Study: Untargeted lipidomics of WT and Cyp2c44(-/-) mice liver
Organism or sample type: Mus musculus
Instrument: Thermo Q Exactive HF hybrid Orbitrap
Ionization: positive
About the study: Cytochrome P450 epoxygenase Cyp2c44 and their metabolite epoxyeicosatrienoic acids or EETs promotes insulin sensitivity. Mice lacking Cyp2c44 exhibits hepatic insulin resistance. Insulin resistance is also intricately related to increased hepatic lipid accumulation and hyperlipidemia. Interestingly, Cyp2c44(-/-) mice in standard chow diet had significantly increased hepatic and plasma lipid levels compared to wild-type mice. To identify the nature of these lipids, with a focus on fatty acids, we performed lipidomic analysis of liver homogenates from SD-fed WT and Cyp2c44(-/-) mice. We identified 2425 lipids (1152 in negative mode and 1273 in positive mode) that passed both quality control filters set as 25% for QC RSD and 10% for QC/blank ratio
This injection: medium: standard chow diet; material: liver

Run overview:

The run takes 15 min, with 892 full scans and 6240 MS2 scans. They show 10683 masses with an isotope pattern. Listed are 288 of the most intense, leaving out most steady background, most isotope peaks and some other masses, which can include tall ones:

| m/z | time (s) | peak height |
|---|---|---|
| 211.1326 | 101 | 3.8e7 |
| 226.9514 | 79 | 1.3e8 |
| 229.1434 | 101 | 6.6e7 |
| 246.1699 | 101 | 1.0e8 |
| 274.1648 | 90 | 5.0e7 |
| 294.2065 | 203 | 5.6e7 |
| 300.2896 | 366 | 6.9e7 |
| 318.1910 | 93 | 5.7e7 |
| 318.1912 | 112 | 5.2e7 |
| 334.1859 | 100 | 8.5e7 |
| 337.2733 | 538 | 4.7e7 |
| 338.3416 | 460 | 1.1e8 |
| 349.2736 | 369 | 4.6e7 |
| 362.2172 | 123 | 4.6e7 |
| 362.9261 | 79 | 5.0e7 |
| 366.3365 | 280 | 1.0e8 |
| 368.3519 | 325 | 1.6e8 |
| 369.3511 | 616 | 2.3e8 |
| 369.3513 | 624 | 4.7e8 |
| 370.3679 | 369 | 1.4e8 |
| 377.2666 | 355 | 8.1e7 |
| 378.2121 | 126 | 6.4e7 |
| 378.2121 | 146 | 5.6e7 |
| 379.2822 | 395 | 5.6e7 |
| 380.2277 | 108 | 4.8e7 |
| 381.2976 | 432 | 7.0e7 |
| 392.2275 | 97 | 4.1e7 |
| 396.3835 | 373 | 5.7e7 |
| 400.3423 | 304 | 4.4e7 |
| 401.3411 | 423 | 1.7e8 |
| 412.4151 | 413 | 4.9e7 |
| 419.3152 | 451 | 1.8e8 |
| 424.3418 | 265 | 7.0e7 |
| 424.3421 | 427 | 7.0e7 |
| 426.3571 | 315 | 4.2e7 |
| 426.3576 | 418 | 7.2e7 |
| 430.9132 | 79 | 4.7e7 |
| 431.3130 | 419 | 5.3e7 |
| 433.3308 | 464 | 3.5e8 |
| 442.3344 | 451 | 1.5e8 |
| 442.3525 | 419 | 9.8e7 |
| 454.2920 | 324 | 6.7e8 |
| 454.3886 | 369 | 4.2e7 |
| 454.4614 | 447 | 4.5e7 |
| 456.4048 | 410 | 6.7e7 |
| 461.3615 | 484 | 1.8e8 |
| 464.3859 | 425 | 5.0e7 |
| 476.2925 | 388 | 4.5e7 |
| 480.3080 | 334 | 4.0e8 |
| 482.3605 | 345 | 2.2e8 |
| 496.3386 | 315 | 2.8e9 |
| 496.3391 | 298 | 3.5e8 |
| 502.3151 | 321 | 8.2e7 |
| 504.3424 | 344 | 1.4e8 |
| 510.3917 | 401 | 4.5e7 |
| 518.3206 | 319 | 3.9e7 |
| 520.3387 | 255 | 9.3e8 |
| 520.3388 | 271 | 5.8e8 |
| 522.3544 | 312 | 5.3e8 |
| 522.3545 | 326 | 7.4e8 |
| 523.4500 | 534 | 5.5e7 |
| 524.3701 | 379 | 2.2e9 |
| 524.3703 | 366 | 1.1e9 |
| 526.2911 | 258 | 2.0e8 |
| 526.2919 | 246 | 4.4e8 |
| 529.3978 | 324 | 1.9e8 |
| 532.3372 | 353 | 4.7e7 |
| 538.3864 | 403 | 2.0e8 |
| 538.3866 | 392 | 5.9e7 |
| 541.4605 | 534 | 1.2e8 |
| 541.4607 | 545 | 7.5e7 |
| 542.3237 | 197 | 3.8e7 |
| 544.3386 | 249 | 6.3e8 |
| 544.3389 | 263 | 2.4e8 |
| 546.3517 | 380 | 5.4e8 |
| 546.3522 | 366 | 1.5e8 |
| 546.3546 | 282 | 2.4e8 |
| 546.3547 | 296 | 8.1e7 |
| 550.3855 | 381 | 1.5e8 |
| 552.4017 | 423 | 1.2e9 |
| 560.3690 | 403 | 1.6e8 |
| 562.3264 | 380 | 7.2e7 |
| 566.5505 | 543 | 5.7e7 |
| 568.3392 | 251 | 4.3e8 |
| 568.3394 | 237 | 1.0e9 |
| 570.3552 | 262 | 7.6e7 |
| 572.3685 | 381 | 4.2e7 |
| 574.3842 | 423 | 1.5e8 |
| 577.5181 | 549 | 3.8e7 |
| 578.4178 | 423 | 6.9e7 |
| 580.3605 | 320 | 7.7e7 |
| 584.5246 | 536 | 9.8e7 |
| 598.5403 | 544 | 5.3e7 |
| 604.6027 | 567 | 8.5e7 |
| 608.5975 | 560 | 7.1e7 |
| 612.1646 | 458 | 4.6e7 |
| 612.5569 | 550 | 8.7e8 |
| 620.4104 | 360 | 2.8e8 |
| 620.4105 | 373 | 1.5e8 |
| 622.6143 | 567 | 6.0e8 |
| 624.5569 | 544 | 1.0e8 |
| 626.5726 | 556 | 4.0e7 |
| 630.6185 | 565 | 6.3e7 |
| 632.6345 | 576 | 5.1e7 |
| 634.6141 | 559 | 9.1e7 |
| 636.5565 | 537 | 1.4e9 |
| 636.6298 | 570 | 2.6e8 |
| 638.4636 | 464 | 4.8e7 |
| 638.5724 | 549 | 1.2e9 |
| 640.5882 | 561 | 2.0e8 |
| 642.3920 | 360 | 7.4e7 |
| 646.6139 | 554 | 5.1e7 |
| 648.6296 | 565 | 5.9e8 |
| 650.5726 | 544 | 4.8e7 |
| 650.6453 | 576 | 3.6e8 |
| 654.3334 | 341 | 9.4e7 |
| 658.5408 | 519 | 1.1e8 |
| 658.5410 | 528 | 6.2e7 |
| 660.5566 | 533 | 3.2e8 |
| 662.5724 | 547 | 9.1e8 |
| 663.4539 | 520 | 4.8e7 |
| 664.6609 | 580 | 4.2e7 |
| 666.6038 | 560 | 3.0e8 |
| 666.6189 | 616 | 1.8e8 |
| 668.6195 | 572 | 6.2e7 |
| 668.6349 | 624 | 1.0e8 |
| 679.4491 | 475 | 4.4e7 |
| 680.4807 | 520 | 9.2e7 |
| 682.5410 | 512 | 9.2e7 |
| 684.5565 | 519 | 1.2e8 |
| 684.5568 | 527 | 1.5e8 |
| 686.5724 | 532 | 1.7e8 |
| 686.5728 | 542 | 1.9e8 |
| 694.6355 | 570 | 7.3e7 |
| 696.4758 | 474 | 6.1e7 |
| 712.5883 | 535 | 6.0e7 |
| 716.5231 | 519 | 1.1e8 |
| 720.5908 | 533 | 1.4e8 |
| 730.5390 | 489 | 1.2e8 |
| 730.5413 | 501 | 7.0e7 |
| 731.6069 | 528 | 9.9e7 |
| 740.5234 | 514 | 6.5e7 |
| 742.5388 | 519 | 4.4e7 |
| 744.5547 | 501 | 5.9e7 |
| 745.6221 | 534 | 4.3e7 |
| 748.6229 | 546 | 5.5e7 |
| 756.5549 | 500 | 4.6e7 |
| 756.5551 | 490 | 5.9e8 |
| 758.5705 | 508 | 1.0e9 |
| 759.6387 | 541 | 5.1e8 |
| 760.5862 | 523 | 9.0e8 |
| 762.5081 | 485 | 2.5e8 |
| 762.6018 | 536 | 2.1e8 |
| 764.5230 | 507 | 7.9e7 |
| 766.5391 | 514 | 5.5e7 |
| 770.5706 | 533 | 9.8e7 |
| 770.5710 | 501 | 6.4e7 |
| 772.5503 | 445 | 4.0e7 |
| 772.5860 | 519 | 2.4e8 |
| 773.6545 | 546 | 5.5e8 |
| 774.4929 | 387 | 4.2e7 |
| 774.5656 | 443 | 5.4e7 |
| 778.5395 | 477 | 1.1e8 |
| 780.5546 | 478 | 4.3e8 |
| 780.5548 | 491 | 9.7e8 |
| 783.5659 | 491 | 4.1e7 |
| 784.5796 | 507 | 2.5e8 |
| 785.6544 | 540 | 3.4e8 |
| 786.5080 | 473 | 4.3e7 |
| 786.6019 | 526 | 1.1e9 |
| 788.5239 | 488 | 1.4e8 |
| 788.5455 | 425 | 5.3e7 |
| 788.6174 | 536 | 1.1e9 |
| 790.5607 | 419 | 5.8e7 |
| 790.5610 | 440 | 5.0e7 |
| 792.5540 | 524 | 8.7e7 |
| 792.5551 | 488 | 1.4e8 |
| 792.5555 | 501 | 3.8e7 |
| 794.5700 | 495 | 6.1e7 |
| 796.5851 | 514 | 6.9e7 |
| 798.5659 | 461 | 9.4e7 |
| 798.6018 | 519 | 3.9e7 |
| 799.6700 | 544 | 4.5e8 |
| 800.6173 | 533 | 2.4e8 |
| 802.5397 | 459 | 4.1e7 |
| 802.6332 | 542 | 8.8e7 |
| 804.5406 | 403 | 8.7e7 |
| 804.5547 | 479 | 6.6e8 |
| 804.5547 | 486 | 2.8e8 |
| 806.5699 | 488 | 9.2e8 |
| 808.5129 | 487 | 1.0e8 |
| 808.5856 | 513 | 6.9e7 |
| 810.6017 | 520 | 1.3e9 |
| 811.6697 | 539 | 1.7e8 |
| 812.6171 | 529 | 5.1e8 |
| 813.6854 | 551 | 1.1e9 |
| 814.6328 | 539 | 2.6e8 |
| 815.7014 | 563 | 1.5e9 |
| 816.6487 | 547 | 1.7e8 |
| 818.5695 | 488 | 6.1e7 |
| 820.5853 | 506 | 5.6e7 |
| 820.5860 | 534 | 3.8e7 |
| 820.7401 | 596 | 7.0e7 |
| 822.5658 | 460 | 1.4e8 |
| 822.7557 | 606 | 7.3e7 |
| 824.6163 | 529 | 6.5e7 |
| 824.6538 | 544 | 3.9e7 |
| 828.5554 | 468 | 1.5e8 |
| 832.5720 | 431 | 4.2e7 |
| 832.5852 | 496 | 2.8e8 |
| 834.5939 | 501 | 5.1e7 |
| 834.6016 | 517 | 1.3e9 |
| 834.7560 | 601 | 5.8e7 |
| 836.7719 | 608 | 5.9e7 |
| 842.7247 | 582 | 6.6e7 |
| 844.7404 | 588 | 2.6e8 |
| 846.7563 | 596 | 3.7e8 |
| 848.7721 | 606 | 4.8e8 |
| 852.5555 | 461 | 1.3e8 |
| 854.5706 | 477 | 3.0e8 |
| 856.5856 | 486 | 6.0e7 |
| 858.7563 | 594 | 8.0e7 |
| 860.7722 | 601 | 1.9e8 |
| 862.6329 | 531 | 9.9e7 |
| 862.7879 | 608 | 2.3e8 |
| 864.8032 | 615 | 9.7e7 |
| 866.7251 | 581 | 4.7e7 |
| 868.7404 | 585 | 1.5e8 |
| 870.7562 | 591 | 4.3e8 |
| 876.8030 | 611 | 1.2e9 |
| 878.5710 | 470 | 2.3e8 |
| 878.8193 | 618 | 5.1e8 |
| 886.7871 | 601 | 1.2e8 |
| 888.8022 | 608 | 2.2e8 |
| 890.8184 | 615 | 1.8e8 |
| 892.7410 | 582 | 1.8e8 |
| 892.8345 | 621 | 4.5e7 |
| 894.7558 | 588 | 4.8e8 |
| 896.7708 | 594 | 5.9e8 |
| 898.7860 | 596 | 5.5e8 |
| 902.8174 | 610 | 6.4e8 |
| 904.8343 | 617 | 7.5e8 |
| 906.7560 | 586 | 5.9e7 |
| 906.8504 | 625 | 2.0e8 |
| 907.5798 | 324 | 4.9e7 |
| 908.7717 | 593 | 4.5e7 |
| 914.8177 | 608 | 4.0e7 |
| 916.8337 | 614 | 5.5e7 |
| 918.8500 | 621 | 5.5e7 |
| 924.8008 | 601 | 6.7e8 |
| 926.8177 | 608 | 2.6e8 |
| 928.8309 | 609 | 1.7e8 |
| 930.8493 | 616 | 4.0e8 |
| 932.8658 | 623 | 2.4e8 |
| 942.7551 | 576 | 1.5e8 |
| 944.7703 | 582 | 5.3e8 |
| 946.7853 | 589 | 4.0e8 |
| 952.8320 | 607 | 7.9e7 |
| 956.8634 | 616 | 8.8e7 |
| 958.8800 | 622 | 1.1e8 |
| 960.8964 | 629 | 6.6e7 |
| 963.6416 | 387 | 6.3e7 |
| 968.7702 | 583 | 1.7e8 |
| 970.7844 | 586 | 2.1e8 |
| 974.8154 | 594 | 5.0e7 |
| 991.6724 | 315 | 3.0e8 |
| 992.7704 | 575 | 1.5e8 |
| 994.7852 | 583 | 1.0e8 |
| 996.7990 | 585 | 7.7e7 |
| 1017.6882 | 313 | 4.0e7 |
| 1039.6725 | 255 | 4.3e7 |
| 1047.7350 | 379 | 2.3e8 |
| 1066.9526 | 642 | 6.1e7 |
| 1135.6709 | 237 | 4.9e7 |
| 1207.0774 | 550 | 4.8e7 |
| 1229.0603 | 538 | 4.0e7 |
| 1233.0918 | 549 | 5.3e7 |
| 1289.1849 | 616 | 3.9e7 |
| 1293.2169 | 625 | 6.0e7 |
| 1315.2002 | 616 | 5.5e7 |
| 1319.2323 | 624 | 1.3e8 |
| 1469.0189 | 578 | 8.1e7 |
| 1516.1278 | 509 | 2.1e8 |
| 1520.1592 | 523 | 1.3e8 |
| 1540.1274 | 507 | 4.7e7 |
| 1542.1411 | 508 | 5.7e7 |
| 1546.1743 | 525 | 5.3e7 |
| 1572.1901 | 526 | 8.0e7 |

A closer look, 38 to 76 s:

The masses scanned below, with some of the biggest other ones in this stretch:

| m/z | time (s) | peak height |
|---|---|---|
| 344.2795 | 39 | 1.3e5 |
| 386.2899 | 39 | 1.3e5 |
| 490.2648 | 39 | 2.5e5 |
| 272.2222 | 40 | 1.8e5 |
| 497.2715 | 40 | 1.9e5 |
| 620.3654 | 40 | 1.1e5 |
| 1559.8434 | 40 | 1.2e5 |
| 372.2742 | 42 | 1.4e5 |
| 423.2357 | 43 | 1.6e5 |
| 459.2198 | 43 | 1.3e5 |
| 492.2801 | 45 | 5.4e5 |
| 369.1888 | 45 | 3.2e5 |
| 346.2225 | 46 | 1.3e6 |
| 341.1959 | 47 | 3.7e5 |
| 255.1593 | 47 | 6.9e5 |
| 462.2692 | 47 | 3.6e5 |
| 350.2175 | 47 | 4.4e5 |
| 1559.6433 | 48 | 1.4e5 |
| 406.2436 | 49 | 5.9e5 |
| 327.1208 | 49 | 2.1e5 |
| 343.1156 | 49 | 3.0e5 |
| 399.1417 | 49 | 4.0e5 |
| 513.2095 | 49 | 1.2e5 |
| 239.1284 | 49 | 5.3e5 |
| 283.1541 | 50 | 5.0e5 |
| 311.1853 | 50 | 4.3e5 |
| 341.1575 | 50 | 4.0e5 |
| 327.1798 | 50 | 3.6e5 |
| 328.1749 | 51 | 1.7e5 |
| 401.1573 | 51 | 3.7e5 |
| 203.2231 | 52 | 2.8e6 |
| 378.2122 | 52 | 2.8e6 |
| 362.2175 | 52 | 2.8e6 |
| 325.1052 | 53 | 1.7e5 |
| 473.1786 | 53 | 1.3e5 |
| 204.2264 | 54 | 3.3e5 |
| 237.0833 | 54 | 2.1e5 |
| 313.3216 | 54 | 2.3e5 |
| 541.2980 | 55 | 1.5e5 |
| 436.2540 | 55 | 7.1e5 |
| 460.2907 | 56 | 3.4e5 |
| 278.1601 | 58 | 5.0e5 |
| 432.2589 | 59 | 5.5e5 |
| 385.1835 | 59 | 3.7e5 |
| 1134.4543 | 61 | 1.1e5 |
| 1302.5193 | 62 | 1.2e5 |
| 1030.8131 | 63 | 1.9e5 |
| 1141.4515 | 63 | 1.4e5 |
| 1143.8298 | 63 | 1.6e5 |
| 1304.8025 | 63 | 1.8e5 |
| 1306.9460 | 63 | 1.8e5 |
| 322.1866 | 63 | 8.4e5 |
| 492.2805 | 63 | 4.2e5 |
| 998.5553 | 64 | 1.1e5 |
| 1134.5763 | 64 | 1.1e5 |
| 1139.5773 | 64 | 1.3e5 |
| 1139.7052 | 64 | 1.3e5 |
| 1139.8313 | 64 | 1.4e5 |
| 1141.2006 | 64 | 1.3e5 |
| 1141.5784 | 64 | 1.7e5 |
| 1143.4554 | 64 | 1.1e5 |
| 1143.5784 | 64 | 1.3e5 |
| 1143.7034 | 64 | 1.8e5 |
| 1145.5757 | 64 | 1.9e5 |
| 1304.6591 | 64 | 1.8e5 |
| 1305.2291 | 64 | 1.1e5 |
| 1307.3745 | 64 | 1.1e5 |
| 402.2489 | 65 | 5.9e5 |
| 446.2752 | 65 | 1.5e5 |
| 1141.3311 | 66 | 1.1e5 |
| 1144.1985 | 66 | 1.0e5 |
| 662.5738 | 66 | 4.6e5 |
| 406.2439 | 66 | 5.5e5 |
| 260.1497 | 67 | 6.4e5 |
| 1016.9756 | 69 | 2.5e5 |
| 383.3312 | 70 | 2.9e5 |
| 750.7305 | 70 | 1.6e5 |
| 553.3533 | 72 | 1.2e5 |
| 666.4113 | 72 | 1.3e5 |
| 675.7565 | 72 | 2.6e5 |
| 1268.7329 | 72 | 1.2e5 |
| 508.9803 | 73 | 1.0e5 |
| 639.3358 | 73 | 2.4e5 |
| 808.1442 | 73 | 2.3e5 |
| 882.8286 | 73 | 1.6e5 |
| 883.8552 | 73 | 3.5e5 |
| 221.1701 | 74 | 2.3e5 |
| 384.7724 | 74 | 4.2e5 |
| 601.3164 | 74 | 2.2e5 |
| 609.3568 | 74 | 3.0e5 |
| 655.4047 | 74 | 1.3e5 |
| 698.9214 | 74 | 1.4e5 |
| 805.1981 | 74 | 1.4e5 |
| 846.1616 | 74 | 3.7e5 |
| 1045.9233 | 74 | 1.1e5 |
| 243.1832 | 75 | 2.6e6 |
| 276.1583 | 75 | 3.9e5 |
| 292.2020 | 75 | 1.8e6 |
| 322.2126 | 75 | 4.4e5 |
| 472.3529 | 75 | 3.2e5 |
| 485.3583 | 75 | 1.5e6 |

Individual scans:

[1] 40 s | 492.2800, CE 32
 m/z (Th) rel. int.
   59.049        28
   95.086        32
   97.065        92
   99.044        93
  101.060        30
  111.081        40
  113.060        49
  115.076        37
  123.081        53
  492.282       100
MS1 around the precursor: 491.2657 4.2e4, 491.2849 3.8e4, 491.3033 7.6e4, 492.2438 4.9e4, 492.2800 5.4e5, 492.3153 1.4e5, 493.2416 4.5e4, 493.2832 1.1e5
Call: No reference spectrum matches. Ranked ion formulas (unconfirmed): C23H42NO10+ 0.56; C27H42NO5S+ 0.11. Under C23H42NO10+: fragments: 113.060 C6H9O2+, 99.044 C5H7O2+, 97.065 C6H9O+.

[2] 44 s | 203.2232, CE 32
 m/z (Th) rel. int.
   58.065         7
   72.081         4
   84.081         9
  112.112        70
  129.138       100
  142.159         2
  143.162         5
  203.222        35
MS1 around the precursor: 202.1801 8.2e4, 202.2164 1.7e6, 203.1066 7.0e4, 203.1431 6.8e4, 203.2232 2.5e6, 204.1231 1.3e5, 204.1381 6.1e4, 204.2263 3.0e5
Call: C10H27N4+; most likely C10H26N4 as [M+H]+. No structure assigned. Likely class: Organonitrogen compounds.

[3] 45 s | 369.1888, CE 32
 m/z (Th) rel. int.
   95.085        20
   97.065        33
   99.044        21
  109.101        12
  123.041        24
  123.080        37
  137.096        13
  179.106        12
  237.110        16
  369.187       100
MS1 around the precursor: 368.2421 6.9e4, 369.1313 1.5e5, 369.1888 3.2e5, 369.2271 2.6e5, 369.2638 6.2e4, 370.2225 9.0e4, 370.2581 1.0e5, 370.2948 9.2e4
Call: Ion formula probably C17H30NaO7+. This spectrum alone may not be enough to confirm it. The spectrum may be mixed.

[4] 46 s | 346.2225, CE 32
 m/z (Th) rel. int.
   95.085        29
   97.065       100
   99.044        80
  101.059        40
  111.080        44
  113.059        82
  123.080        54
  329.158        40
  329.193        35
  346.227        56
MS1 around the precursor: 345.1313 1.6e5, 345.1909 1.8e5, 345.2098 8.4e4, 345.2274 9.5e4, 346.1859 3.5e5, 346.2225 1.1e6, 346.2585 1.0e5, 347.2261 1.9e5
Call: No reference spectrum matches. Ranked ion formulas (unconfirmed): C17H32NO6+ 0.90. Under C17H32NO6+: fragment formulas: 113.059 C6H9O2+, 111.080 C7H11O+, 101.059 C5H9O2+, 99.044 C5H7O2+, 97.065 C6H9O+, 95.085 C7H11+.

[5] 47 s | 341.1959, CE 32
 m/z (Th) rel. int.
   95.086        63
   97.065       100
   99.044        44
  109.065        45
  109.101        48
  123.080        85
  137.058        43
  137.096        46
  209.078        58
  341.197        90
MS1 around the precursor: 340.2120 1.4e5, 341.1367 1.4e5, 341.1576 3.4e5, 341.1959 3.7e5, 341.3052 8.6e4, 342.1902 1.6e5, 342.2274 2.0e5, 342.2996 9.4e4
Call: Ion formula probably C18H29O6+. A better scan would help confirm this. The spectrum may be mixed.

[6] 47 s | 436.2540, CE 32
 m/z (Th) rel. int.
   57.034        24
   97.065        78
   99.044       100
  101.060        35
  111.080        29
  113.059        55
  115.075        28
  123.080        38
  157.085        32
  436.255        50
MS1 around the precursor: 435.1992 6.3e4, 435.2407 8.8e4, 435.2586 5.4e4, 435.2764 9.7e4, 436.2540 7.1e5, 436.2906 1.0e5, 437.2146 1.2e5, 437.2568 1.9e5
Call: C20H38NO9+; most likely C20H34O9 as [M+NH4]+. No structure assigned.

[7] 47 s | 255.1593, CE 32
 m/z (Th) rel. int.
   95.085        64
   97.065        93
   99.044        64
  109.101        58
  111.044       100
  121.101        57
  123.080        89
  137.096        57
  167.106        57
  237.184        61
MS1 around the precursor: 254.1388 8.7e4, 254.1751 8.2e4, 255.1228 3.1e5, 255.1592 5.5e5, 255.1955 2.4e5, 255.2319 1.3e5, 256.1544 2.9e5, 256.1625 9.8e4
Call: C14H23O4+; most likely C14H22O4 as [M+H]+. No structure assigned. The spectrum may be mixed.

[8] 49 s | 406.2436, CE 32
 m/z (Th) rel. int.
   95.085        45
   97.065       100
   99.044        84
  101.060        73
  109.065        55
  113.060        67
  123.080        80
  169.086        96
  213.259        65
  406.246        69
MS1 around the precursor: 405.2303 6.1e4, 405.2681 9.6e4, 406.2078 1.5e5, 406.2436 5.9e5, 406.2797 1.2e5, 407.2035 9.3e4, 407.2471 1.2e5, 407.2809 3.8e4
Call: C19H36NO8+; most likely C19H32O8 as [M+NH4]+. No structure assigned.

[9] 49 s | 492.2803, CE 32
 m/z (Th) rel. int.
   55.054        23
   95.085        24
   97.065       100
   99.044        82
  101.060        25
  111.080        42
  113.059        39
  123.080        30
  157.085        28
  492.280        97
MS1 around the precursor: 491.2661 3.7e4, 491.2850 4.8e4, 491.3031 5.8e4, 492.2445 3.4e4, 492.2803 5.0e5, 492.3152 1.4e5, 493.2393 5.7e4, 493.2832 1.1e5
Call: Ion formula C23H42NO10+; adduct and structure open. A better scan would help confirm this.

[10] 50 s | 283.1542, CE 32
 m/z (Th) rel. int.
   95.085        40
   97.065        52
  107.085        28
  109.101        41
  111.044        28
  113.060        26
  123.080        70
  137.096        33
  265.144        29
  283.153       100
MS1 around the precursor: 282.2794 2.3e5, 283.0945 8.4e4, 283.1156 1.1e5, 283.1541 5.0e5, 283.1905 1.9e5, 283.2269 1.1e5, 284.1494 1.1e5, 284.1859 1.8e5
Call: Assigned product ions: 265.144 C15H21O4+, 137.096 C9H13O+, 111.044 C6H7O2+, 109.101 C8H13+, 97.065 C6H9O+, 95.085 C7H11+. C15H23O5+; most likely C15H22O5 as [M+H]+. No structure assigned. The spectrum may be mixed.

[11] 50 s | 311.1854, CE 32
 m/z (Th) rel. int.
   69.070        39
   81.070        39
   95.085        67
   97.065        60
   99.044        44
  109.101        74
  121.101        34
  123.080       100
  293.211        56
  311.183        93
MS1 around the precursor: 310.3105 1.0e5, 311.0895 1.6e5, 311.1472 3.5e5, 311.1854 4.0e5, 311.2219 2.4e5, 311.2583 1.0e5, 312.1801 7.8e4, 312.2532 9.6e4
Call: Ion formula probably C15H28NaO5+. The spectrum may be mixed.

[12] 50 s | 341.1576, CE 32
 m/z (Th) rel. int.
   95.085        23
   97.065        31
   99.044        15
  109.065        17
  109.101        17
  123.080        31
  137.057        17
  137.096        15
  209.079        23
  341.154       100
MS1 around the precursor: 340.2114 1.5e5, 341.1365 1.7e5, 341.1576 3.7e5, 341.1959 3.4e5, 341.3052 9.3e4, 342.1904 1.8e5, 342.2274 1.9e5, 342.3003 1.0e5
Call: C15H26NaO7+; most likely C15H26O7 as [M+Na]+. No structure assigned. The spectrum may be mixed.

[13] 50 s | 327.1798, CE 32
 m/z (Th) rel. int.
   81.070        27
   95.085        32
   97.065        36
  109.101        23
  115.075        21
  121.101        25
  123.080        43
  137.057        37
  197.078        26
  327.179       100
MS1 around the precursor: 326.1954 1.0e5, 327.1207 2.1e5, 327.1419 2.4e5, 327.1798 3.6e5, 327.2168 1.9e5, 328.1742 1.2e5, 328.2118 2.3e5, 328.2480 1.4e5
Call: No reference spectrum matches. No confident formula. Fragments with one fitting formula: 109.101 C8H13+, 95.085 C7H11+, 81.070 C6H9+. The spectrum may be mixed.

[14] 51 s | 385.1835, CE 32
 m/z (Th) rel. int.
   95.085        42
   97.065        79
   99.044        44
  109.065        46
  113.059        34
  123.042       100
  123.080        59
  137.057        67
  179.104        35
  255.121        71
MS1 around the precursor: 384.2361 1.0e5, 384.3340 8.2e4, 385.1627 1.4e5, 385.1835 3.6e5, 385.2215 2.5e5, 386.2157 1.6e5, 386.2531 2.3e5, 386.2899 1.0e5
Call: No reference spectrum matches. Ranked ion formulas (unconfirmed): C17H30NaO8+ 0.17. Fragments with one fitting formula: 95.085 C7H11+. The spectrum may be mixed.

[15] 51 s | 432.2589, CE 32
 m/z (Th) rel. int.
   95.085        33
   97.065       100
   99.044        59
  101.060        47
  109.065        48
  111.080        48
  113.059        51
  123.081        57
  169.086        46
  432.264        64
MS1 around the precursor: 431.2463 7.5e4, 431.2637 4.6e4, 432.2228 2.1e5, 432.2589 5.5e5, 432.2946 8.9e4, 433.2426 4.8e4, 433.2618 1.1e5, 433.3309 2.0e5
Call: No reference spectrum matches. Ranked ion formulas (unconfirmed): C21H38NO8+ 0.68. Fragments with one fitting formula: 95.085 C7H11+.

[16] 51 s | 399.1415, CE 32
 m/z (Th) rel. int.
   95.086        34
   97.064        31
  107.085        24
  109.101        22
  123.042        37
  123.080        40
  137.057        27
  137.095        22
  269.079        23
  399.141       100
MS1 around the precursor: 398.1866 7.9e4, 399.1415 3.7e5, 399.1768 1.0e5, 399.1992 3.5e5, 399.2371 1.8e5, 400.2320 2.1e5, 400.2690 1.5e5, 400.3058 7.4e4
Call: Ion formula probably C17H28KO8+. Another ion of the same compound would help confirm this. The spectrum may be mixed.

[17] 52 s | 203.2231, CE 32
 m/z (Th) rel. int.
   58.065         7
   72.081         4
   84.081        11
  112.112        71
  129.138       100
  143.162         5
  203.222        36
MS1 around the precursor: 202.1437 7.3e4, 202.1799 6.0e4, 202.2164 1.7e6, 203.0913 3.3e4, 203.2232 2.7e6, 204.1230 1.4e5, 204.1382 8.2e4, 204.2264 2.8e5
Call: C10H27N4+; most likely C10H26N4 as [M+H]+. No structure assigned. Likely class: Organonitrogen compounds.

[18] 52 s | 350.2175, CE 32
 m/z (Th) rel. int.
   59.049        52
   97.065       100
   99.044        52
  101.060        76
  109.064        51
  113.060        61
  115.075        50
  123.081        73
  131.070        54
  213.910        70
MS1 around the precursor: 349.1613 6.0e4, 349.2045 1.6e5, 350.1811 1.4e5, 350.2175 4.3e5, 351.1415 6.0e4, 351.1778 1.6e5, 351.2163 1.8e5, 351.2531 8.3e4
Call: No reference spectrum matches. Ranked ion formulas (unconfirmed): C16H32NO7+ 0.59. Fragments with one fitting formula: 131.070 C6H11O3+, 101.060 C5H9O2+, 59.049 C3H7O+.

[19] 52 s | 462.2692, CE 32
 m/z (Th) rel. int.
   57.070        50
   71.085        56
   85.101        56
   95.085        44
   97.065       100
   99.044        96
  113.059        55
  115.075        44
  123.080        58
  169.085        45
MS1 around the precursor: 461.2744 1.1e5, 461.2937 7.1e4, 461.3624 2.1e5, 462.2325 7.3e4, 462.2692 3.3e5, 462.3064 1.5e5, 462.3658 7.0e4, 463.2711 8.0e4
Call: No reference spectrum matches. Ranked ion formulas (unconfirmed): C22H40NO9+ 0.60. Fragments with one fitting formula: 95.085 C7H11+, 85.101 C6H13+, 71.085 C5H11+, 57.070 C4H9+.

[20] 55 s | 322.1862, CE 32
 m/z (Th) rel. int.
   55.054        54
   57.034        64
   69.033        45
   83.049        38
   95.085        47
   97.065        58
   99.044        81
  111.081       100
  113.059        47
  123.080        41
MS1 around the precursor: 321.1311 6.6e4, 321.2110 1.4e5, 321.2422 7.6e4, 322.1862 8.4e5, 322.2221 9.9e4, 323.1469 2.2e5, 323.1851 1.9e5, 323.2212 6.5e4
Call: C14H28NO7+; most likely C14H24O7 as [M+NH4]+. No structure assigned.

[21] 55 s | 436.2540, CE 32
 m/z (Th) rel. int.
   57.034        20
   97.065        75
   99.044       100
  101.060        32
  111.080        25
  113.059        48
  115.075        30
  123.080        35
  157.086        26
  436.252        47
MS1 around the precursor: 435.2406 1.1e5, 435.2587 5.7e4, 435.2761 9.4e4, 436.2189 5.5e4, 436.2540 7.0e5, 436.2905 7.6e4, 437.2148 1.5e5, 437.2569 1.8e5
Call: C20H38NO9+; most likely C20H34O9 as [M+NH4]+. No structure assigned.

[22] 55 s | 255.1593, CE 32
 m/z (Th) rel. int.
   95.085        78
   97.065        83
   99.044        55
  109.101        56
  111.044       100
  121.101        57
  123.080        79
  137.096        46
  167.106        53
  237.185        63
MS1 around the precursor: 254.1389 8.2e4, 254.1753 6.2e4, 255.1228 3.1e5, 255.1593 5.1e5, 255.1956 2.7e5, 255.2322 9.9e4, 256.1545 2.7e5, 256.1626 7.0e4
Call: C14H23O4+; most likely C14H22O4 as [M+H]+. No structure assigned. The spectrum may be mixed.

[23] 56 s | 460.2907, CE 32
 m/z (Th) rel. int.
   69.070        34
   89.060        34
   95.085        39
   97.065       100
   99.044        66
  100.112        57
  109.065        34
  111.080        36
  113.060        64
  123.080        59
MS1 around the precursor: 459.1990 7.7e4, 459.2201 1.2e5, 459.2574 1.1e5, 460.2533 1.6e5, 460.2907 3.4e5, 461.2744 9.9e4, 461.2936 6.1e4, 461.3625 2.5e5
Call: Assigned ions: 99.044 C5H7O2+, 97.065 C6H9O+. Ion formula probably C23H42NO8+.

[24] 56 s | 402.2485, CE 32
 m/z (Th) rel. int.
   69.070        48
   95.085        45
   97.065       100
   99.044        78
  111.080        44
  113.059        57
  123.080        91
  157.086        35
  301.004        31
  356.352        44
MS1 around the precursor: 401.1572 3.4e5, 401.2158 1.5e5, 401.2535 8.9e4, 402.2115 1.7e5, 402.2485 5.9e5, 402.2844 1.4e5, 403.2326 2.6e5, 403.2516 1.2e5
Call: Ion formula probably C20H36NO7+.

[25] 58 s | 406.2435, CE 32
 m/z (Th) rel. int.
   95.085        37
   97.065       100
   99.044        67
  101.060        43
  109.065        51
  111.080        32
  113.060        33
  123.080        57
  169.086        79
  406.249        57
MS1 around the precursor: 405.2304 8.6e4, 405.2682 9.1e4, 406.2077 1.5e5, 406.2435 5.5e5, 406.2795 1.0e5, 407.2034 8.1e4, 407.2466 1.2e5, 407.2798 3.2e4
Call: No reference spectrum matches. Ranked ion formulas (unconfirmed): C19H36NO8+ 0.85. Under C19H36NO8+: fragments: 169.086 C9H13O3+, 99.044 C5H7O2+, 97.065 C6H9O+.

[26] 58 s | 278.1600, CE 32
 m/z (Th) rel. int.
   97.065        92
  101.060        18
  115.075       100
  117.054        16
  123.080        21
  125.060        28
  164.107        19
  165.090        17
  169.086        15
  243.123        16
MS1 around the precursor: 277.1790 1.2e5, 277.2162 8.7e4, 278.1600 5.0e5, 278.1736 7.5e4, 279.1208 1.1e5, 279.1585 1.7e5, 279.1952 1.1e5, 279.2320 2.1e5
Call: C12H24NO6+; most likely C12H20O6 as [M+NH4]+. No structure assigned.

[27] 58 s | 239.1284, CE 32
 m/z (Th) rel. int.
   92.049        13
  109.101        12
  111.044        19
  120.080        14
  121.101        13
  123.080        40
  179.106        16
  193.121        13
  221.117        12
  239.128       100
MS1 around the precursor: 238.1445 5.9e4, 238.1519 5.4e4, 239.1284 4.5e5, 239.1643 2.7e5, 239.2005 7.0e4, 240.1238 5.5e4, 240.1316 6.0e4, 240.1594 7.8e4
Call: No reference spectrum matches. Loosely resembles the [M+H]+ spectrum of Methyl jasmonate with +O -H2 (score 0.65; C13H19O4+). Ranked ion formulas (unconfirmed): C13H19O4+ 0.93. If right, neutral C13H18O4, [M+H]+. Under C13H19O4+: peaks explained: 193.121 C12H17O2+, 179.106 C11H15O2+, 111.044 C6H7O2+. Mass differences fit C2H4O2 to 179.106. The spectrum may be mixed.

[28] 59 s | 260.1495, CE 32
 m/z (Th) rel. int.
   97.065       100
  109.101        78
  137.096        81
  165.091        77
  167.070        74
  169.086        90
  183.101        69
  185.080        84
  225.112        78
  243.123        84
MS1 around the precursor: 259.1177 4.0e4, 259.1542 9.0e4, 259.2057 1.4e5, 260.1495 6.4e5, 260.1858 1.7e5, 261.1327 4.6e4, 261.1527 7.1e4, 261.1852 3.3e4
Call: Ion formula C12H22NO5+; adduct and structure open.

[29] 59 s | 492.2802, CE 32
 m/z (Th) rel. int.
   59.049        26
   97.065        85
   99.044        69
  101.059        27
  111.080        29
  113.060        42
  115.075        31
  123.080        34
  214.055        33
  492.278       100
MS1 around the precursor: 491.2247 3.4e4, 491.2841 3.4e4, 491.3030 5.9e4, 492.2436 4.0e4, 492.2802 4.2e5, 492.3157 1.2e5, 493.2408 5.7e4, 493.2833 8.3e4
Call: Ion formula C23H42NO10+; adduct and structure open.

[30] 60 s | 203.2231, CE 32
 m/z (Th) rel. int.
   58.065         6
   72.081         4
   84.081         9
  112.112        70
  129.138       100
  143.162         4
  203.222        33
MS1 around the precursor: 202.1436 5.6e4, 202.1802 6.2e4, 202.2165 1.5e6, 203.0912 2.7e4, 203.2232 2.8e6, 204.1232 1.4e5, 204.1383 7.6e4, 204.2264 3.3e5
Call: C10H27N4+; most likely C10H26N4 as [M+H]+. No structure assigned.

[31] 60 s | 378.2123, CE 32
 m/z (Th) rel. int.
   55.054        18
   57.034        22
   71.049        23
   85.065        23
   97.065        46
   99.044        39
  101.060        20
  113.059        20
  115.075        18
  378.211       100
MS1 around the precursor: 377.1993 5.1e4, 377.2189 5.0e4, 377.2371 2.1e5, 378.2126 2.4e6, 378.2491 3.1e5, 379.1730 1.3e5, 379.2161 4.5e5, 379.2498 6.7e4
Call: Ion formula C17H32NO8+; adduct and structure open.
Structure candidates for C17H28O8 [M+NH4]+, most likely first: C(OCC(COCC1CO1)(COCC1CO1)COCC1CO1)C1CO1 0.12; not listed 0.88

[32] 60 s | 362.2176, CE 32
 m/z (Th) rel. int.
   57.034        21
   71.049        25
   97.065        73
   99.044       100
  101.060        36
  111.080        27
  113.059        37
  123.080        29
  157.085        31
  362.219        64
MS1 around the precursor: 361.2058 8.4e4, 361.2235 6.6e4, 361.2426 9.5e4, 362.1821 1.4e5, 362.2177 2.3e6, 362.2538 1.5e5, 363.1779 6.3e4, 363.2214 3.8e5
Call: Ion formula probably C17H32NO7+.

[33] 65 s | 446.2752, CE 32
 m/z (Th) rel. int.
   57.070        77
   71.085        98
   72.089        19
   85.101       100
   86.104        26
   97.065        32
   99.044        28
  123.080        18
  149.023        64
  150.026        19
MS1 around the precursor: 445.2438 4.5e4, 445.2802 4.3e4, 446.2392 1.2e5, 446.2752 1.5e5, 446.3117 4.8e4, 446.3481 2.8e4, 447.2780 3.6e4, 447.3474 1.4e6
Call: Ion formula probably C22H40NO8+. This spectrum alone may not be enough to confirm it. The spectrum may be mixed.

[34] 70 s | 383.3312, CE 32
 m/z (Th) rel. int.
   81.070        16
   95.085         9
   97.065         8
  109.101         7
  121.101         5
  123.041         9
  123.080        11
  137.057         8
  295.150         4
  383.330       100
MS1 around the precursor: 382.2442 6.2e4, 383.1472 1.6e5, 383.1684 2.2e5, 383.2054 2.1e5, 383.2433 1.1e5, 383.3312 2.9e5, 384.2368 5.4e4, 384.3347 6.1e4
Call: Peaks explained: 109.101 C8H13+, 97.065 C6H9O+, 95.085 C7H11+, 81.070 C6H9+. Ion formula probably C27H43O+. The spectrum may be mixed.
Structure candidates, most likely first: alfacalcidol, C=C1C(=CC=C2CCCC3(C)C2CCC3C(C)CCCC(C)C)CC(O)CC1O as [M+H-H2O]+ 0.10; Cholest-4,6-Dien-3-One, CC(C)CCCC(C)C1CCC2C3C=CC4=CC(=O)CCC4(C)C3CCC12C as [M+H]+ 0.05; CC(C=CC1CC1C)C1CCC2C3CCC4=CC(O)CCC4(C)C3CCC12C as [M+H]+ 0.03; not listed 0.82

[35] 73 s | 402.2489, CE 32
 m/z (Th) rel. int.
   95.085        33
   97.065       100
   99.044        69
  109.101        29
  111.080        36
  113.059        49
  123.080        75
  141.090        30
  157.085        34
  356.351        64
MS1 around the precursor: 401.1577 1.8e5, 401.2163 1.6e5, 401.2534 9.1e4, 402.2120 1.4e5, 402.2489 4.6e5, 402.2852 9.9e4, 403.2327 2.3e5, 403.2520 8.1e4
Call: Assigned product ions: 113.059 C6H9O2+, 99.044 C5H7O2+, 97.065 C6H9O+. Ion formula probably C20H36NO7+.

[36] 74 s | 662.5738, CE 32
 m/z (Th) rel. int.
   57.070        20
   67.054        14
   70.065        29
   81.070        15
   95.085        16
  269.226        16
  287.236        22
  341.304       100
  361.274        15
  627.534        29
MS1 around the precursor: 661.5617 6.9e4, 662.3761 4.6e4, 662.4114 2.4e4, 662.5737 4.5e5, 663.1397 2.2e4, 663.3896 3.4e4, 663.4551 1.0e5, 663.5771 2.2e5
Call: Peaks explained: 627.534 C41H71O4+, 341.304 C21H41O3+, 287.236 C20H31O+. Ion formula C41H76NO5+; adduct and structure open. Likely class: Glycerolipids.

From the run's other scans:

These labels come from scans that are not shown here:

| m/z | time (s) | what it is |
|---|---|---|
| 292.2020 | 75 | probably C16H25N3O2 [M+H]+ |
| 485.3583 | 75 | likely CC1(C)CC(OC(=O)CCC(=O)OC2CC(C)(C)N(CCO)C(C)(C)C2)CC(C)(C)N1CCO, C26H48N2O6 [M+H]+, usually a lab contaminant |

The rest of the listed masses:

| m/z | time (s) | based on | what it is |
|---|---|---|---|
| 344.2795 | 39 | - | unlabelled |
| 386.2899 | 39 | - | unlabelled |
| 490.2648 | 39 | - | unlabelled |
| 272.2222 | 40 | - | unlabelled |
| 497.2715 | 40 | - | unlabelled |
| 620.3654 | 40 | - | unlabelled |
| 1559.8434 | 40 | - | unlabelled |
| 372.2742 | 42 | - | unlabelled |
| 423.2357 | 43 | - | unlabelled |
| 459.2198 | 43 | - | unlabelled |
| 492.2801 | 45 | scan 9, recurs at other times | probably C23H42NO10+ (perhaps background, or a peak's tail) |
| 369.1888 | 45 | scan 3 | tentatively C17H30NaO7+ (the spectrum may be mixed) |
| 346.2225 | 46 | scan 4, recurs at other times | unlabelled (perhaps background, or a peak's tail) |
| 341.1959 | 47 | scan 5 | tentatively C18H29O6+ (the spectrum may be mixed) |
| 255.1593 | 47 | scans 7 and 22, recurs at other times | probably C14H22O4 [M+H]+ (the spectrum may be mixed) (perhaps background, or a peak's tail) |
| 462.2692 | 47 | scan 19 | unlabelled |
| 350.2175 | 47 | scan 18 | unlabelled |
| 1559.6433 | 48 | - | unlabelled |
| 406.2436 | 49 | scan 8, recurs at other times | probably C19H32O8 [M+NH4]+ (perhaps background, or a peak's tail) |
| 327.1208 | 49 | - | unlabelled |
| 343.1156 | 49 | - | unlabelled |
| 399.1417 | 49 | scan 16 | tentatively C17H28KO8+ (the spectrum may be mixed) |
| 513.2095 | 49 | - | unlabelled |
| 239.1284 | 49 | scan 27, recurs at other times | unlabelled (perhaps background, or a peak's tail) |
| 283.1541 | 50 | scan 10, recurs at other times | probably C15H22O5 [M+H]+ (the spectrum may be mixed) (perhaps background, or a peak's tail) |
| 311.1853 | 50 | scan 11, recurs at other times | tentatively C15H28NaO5+ (the spectrum may be mixed) (perhaps background, or a peak's tail) |
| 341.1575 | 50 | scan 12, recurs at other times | probably C15H26O7 [M+Na]+ (the spectrum may be mixed) (perhaps background, or a peak's tail) |
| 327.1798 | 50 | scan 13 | unlabelled |
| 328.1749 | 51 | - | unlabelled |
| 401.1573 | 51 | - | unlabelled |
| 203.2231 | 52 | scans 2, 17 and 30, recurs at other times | probably C10H26N4 [M+H]+ (perhaps background, or a peak's tail) |
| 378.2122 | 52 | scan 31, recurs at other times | C17H32NO8+ (perhaps background, or a peak's tail) |
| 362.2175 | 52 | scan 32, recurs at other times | tentatively C17H32NO7+ (perhaps background, or a peak's tail) |
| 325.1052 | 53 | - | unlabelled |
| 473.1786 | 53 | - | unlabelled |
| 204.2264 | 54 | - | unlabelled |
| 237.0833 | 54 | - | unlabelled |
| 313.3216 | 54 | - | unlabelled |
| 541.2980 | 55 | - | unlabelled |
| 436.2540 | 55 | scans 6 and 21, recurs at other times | probably C20H34O9 [M+NH4]+ (perhaps background, or a peak's tail) |
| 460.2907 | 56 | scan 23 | tentatively C23H42NO8+ |
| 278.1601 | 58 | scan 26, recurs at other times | probably C12H20O6 [M+NH4]+ (perhaps background, or a peak's tail) |
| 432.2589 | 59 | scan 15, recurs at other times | unlabelled (perhaps background, or a peak's tail) |
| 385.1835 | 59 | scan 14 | unlabelled |
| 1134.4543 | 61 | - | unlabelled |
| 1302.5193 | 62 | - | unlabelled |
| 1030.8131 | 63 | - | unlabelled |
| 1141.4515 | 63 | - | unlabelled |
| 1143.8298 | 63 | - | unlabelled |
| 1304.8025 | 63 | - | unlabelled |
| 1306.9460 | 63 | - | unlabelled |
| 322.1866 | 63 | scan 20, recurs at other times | probably C14H24O7 [M+NH4]+ (perhaps background, or a peak's tail) |
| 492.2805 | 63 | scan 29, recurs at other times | C23H42NO10+ (perhaps background, or a peak's tail) |
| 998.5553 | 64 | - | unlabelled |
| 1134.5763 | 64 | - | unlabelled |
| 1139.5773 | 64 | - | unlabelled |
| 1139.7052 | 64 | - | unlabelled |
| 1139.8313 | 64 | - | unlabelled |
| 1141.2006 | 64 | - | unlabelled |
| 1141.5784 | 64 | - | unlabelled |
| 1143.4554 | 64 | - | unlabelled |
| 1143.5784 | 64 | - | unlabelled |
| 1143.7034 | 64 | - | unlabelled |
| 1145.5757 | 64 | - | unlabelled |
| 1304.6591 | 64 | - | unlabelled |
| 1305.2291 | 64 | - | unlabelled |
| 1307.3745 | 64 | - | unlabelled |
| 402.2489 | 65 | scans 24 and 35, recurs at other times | tentatively C20H36NO7+ (perhaps background, or a peak's tail) |
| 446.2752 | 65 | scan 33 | tentatively C22H40NO8+ (the spectrum may be mixed) |
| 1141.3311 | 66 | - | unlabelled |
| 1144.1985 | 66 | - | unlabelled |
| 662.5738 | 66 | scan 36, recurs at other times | C41H76NO5+ (perhaps background, or a peak's tail) |
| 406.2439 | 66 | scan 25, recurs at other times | unlabelled (perhaps background, or a peak's tail) |
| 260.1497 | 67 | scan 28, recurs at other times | C12H22NO5+ (perhaps background, or a peak's tail) |
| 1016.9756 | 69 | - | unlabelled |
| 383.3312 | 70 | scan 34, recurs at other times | tentatively C27H43O+ (the spectrum may be mixed) (perhaps background, or a peak's tail) |
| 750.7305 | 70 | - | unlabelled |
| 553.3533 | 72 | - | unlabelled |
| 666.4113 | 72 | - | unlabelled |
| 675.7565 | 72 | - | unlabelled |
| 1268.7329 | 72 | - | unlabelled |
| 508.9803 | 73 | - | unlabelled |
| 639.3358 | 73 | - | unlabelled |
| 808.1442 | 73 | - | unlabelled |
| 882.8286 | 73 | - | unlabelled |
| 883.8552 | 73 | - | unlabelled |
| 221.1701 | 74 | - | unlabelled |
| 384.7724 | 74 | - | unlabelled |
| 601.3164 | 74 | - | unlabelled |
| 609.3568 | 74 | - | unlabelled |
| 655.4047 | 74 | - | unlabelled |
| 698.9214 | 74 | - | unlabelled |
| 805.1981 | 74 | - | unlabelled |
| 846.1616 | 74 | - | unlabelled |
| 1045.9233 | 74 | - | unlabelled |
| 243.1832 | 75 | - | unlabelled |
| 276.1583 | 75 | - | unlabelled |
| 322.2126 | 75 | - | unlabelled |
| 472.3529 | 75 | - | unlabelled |